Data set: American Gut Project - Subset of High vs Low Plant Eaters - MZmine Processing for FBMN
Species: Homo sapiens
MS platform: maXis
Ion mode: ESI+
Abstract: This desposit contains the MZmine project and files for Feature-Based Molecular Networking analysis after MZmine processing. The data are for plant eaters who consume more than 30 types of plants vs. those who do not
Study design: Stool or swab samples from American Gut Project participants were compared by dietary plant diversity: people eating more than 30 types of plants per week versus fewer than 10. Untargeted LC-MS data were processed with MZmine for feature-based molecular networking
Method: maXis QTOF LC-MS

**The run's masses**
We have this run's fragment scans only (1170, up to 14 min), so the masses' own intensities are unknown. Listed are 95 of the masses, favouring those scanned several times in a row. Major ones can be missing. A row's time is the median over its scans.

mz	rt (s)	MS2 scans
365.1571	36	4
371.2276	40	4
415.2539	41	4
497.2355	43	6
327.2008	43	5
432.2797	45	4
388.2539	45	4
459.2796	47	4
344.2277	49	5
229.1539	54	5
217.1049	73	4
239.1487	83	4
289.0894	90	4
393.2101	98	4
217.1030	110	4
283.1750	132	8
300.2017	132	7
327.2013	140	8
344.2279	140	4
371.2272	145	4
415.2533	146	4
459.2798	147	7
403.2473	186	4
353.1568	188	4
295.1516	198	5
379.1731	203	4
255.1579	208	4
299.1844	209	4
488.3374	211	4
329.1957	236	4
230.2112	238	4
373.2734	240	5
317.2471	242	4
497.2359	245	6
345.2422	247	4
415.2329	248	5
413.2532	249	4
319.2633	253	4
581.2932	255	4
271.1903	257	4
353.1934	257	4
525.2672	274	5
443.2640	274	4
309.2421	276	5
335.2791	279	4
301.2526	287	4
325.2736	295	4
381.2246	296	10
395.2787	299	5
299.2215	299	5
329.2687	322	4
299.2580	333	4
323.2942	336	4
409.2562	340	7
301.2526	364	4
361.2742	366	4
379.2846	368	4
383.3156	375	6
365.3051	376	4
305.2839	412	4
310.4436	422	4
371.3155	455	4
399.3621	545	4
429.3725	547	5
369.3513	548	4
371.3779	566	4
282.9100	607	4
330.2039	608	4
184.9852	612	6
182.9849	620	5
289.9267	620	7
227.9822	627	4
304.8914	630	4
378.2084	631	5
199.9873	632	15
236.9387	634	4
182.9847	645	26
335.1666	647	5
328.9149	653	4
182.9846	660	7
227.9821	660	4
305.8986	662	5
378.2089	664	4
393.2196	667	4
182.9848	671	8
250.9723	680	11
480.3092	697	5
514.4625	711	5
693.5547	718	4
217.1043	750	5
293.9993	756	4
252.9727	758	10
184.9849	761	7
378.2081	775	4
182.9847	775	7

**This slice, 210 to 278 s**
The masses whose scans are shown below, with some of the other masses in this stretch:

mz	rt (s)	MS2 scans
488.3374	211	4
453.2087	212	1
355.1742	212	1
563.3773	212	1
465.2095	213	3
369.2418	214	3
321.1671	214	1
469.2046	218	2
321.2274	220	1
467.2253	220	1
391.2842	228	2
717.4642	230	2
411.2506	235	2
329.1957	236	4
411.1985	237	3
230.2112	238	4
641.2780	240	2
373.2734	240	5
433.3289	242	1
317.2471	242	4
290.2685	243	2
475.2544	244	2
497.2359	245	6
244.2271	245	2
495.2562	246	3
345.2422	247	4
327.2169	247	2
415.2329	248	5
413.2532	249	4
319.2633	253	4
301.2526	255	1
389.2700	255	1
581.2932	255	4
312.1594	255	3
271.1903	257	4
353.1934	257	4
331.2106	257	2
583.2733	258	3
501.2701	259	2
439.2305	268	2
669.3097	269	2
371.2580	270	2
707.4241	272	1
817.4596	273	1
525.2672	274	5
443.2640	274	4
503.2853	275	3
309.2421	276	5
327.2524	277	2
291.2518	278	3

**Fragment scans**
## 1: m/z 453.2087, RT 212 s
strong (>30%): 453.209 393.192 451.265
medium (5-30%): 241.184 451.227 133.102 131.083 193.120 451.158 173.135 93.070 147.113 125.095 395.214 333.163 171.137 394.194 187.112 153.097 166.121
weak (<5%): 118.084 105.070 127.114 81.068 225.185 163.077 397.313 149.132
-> Tentative composition C21H34NaO9+.

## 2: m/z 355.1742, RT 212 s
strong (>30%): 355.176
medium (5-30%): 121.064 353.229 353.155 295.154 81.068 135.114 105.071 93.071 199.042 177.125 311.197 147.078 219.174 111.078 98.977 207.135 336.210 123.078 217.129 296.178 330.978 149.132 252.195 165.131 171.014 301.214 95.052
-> Small ions: 149.132 C11H17+.

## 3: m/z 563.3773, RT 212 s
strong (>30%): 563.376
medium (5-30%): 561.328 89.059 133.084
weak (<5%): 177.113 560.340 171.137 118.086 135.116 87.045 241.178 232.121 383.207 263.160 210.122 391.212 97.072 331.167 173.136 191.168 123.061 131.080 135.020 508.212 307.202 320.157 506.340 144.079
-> Tentative composition C27H56NaO10+. Another ion of the same compound would help confirm this.

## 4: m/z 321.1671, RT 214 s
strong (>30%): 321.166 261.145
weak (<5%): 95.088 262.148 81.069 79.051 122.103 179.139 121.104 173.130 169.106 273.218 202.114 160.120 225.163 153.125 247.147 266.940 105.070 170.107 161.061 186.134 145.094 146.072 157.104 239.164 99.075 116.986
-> Tentative composition C16H26NaO5+. Confidence 0.88.
Annotated peaks: 81.069 C6H9+ | 105.070 C8H9+ | 239.164 C14H23O3+ (loss of C2H3NaO2) | 261.145 C14H22NaO3+ (loss of C2H4O2) | 321.166 C16H26NaO5+ (precursor)

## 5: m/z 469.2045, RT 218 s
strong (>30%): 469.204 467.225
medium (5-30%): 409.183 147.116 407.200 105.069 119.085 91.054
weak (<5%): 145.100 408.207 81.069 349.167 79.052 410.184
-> Precursor loses C2H4O2 to 409.183. Small ions: 147.116 C11H15+, 145.100 C11H13+, 119.085 C9H11+, 105.069 C8H9+, 91.054 C7H7+, 81.069 C6H9+.

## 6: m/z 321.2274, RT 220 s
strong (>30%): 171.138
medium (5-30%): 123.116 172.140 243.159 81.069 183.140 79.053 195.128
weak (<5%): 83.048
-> C16H33O6+; most likely C16H32O6 as [M+H]+. No structure assigned. Confidence 0.87. Likely class: Fatty Acyls. A better scan would help confirm this.
Candidates for C16H32O6 [M+H]+, with the chance of each: 2-[2-[2-(2-hydroxyethoxy)ethoxy]ethoxy]ethyl octanoate, CCCCCCCC(=O)OCCOCCOCCOCCO (32%) | other (68%)
Annotated peaks: 79.053 C6H7+ | 81.069 C6H9+ | 123.116 C9H15+ | 171.138 C10H19O2+ | 243.159 C13H23O4+

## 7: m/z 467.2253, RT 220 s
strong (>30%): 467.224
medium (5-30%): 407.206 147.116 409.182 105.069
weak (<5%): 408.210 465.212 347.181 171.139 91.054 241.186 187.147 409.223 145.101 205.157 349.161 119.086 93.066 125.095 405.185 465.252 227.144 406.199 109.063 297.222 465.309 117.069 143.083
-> Tentative composition C22H36NaO9+. Confidence 0.55.
Annotated peaks: 91.054 C7H7+ | 105.069 C8H9+ | 109.063 C7H9O+ | 117.069 C9H9+ | 119.086 C9H11+ | 125.095 C8H13O+ | 145.101 C11H13+ | 147.116 C11H15+ | 187.147 C14H19+ | 205.157 C14H21O+ | 347.181 C18H28NaO5+ | 349.161 C17H26NaO6+ | 405.185 C20H30NaO7+ (loss of C2H6O2) | 407.206 C22H31O7+ | 409.223 C22H33O7+ | 467.224 C22H36NaO9+ (precursor)

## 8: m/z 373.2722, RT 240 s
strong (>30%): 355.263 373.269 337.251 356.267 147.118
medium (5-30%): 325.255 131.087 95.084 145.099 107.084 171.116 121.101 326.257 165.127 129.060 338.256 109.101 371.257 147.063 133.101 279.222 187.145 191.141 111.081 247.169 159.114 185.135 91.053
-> Ion formula C24H37O3+; adduct and structure open. Confidence 0.98. Likely class: Steroids and steroid derivatives.
Annotated peaks: 91.053 C7H7+ | 107.084 C8H11+ | 109.101 C8H13+ | 111.081 C7H11O+ | 121.101 C9H13+ | 133.101 C10H13+ | 165.127 C11H17O+ | 171.116 C13H15+ | 247.169 C16H23O2+ | 326.257 C23H34O+• | 337.251 C24H33O+ (loss of 2 H2O) | 355.263 C24H35O2+ (loss of H2O) | 373.269 C24H37O3+ (precursor)

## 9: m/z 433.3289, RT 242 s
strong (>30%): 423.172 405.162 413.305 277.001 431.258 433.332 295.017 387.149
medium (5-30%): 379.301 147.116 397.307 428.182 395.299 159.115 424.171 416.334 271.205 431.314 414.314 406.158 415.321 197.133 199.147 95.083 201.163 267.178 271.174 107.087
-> Precursor loses 2 H2O to 397.307. Small ions: 147.116 C11H15+.

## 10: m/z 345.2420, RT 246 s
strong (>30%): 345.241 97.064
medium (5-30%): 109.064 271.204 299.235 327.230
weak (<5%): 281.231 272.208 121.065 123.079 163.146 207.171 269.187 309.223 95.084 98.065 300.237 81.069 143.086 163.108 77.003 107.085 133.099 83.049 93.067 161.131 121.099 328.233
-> Tentatively 3-oxo-23,24-bisnor-4-cholenoate, CC(C(=O)O)C1CCC2C3CCC4=CC(=O)CCC4(C)C3CCC12C (C22H32O3, [M+H]+). Confidence 0.54. Likely class: Steroids and steroid derivatives.
Candidates for C22H32O3 [M+H]+, with the chance of each: 3-oxo-23,24-bisnor-4-cholenoate, CC(C(=O)O)C1CCC2C3CCC4=CC(=O)CCC4(C)C3CCC12C (54%) | CC(O)(C=O)C1CCC2C3CCC4=CC(=O)CCC4(C)C3CCC21C (6%) | Testosterone propionate, CCC(=O)OC1CCC2C3CC=C4CC(=O)CCC4(C)C3CCC12C (4%) | other (36%)
Annotated peaks: 81.069 C6H9+ | 83.049 C5H7O+ | 95.084 C7H11+ | 97.064 C6H9O+ | 107.085 C8H11+ | 109.064 C7H9O+ | 121.065 C8H9O+ | 161.131 C12H17+ | 163.146 C12H19+ | 271.204 C19H27O+ (loss of C3H6O2) | 299.235 C21H31O+ (loss of CH2O2) | 327.230 C22H31O2+ (loss of H2O) | 345.241 C22H33O3+ (precursor)

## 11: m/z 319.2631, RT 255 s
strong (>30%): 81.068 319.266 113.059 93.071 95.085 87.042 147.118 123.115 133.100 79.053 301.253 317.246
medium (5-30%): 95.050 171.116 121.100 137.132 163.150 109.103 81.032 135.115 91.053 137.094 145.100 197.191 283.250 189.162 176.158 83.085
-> Small ions: 145.100 C11H13+, 137.132 C10H17+, 135.115 C10H15+, 133.100 C10H13+, 121.100 C9H13+, 95.085 C7H11+, 83.085 C6H11+, 79.053 C6H7+.

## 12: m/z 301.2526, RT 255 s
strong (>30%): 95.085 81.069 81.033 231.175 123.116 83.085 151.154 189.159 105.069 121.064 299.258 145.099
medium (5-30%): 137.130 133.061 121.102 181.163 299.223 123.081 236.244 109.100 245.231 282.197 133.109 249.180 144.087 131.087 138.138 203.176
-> Formula candidates: C21H33O+ 0.51. Under C21H33O+: assigned ions: 123.116 C9H15+, 123.081 C8H11O+, 121.064 C8H9O+, 109.100 C8H13+, 105.069 C8H9+, 95.085 C7H11+, 83.085 C6H11+, 81.069 C6H9+, 81.033 C5H5O+.

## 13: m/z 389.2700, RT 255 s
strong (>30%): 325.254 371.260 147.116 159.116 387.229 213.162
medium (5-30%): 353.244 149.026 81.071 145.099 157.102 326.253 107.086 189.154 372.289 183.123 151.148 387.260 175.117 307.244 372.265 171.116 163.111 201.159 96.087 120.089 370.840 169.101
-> Tentative composition C24H37O4+.

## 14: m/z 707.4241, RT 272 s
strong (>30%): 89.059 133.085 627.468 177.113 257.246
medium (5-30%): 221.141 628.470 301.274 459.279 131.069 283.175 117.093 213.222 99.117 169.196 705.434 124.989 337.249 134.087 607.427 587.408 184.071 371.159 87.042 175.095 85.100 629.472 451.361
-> C32H67O14S+; most likely C32H66O14S as [M+H]+. No structure assigned. Confidence 0.81. Likely class: Organic sulfuric acids and derivatives.
Annotated peaks: 85.100 C6H13+ | 89.059 C4H9O2+ | 99.117 C7H15+ | 124.989 C2H5O4S+ | 131.069 C6H11O3+ | 133.085 C6H13O3+ | 175.095 C8H15O4+ | 257.246 C16H33O2+ | 283.175 C12H27O7+ | 451.361 C24H51O7+ | 459.279 C20H43O11+ | 627.468 C32H67O11+ (loss of SO3)

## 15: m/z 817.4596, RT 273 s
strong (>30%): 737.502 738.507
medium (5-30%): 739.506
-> C36H74NaO16S+; most likely C36H74O16S as [M+Na]+. No structure assigned. Another ion of the same compound would help confirm this. Confidence 0.75.
Annotated peaks: 737.502 C36H74NaO13+ (loss of SO3)

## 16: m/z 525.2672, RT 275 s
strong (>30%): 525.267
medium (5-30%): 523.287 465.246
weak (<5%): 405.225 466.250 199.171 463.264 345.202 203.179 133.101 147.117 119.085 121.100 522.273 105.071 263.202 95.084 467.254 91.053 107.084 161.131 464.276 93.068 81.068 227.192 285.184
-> Tentative composition C25H42NaO10+. Another ion of the same compound would help confirm this. Confidence 0.64.
Annotated peaks: 91.053 C7H7+ | 95.084 C7H11+ | 119.085 C9H11+ | 121.100 C9H13+ | 133.101 C10H13+ | 161.131 C12H17+ | 203.179 C15H23+ | 285.184 C19H25O2+ | 345.202 C19H30NaO4+ | 463.264 C24H40NaO7+ (loss of CH2O3) | 525.267 C25H42NaO10+ (precursor)

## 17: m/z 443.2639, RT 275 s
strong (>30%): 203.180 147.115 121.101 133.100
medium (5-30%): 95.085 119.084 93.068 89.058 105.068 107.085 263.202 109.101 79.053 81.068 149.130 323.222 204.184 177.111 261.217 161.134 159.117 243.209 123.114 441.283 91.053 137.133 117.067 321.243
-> Tentative composition C23H39O8+. A better scan would help confirm this.

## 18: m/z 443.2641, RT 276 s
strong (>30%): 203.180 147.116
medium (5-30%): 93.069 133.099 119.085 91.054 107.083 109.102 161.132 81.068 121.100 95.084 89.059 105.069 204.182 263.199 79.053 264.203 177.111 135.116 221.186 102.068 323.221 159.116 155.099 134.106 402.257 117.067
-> Tentative composition C23H39O8+. Confidence 0.56.
Candidates for C23H38O8 [M+H]+, with the chance of each: Cochliobolin E, CC(=O)OCC1C2C(COC3OC(CO)C(O)C(O)C3O)=C(C)C1(C)CCC2C(C)C (11%) | other (89%)
Annotated peaks: 79.053 C6H7+ | 89.059 C4H9O2+ | 91.054 C7H7+ | 93.069 C7H9+ | 105.069 C8H9+ | 109.102 C8H13+ | 119.085 C9H11+ | 121.100 C9H13+ | 135.116 C10H15+ | 147.116 C11H15+ | 159.116 C12H15+ | 161.132 C12H17+ | 177.111 C8H17O4+ | 203.180 C15H23+ | 263.199 C17H27O2+ | 323.221 C19H31O4+

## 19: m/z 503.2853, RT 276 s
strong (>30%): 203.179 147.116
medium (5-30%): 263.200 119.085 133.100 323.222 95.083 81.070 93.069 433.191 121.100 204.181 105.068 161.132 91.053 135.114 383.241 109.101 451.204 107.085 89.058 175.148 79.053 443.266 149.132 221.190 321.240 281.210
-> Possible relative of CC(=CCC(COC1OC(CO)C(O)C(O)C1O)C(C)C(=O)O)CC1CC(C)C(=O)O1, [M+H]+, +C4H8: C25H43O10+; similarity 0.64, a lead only. Precursor loses C6H12O6 to 323.222. Small ions: 161.132 C12H17+, 149.132 C11H17+, 147.116 C11H15+, 133.100 C10H13+, 121.100 C9H13+, 119.085 C9H11+, 109.101 C8H13+, 107.085 C8H11+, 93.069 C7H9+, 91.053 C7H7+, 89.058 C4H9O2+, 81.070 C6H9+, 79.053 C6H7+.

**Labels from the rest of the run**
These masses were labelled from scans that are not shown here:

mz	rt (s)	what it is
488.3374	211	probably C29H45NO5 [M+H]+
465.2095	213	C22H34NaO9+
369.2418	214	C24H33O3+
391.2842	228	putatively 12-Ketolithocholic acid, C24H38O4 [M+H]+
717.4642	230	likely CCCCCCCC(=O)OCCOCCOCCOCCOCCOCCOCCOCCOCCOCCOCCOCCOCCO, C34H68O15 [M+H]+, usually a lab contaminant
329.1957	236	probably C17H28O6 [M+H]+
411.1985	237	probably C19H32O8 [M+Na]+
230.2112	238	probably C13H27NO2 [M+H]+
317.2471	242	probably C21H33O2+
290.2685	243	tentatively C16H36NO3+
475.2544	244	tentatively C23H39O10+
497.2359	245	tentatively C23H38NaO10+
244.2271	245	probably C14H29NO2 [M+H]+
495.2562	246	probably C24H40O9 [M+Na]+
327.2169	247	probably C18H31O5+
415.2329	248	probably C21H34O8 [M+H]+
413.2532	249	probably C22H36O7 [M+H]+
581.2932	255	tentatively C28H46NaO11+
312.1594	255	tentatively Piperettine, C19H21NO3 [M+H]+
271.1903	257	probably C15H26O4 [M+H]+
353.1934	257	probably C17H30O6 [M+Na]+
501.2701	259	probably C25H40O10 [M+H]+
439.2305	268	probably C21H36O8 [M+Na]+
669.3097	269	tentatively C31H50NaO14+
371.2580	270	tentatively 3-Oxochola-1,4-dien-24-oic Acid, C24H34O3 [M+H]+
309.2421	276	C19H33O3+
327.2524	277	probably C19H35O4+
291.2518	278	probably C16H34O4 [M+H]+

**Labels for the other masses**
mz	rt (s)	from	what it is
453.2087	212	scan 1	tentatively C21H34NaO9+
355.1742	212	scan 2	unlabelled
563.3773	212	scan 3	tentatively C27H56NaO10+
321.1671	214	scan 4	tentatively C16H26NaO5+
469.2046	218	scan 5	unlabelled
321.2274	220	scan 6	probably C16H32O6 [M+H]+
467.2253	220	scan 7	tentatively C22H36NaO9+
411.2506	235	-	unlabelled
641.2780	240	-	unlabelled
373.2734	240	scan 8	C24H37O3+
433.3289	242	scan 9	unlabelled
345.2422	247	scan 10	tentatively 3-oxo-23,24-bisnor-4-cholenoate, C22H32O3 [M+H]+
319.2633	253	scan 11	unlabelled
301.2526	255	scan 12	unlabelled
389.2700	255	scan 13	tentatively C24H37O4+
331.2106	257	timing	probably [M+H]+ of the molecule that gives 353.1934 (C17H30O6)
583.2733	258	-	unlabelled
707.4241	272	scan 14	probably C32H66O14S [M+H]+
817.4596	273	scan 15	probably C36H74O16S [M+Na]+
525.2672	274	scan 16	tentatively C25H42NaO10+
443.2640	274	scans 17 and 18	tentatively C23H39O8+
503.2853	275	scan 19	unlabelled

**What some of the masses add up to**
- At 257 s, 2 masses probably come from one molecule, C17H30O6: 353.1934 [M+Na]+ and 331.2106 [M+H]+.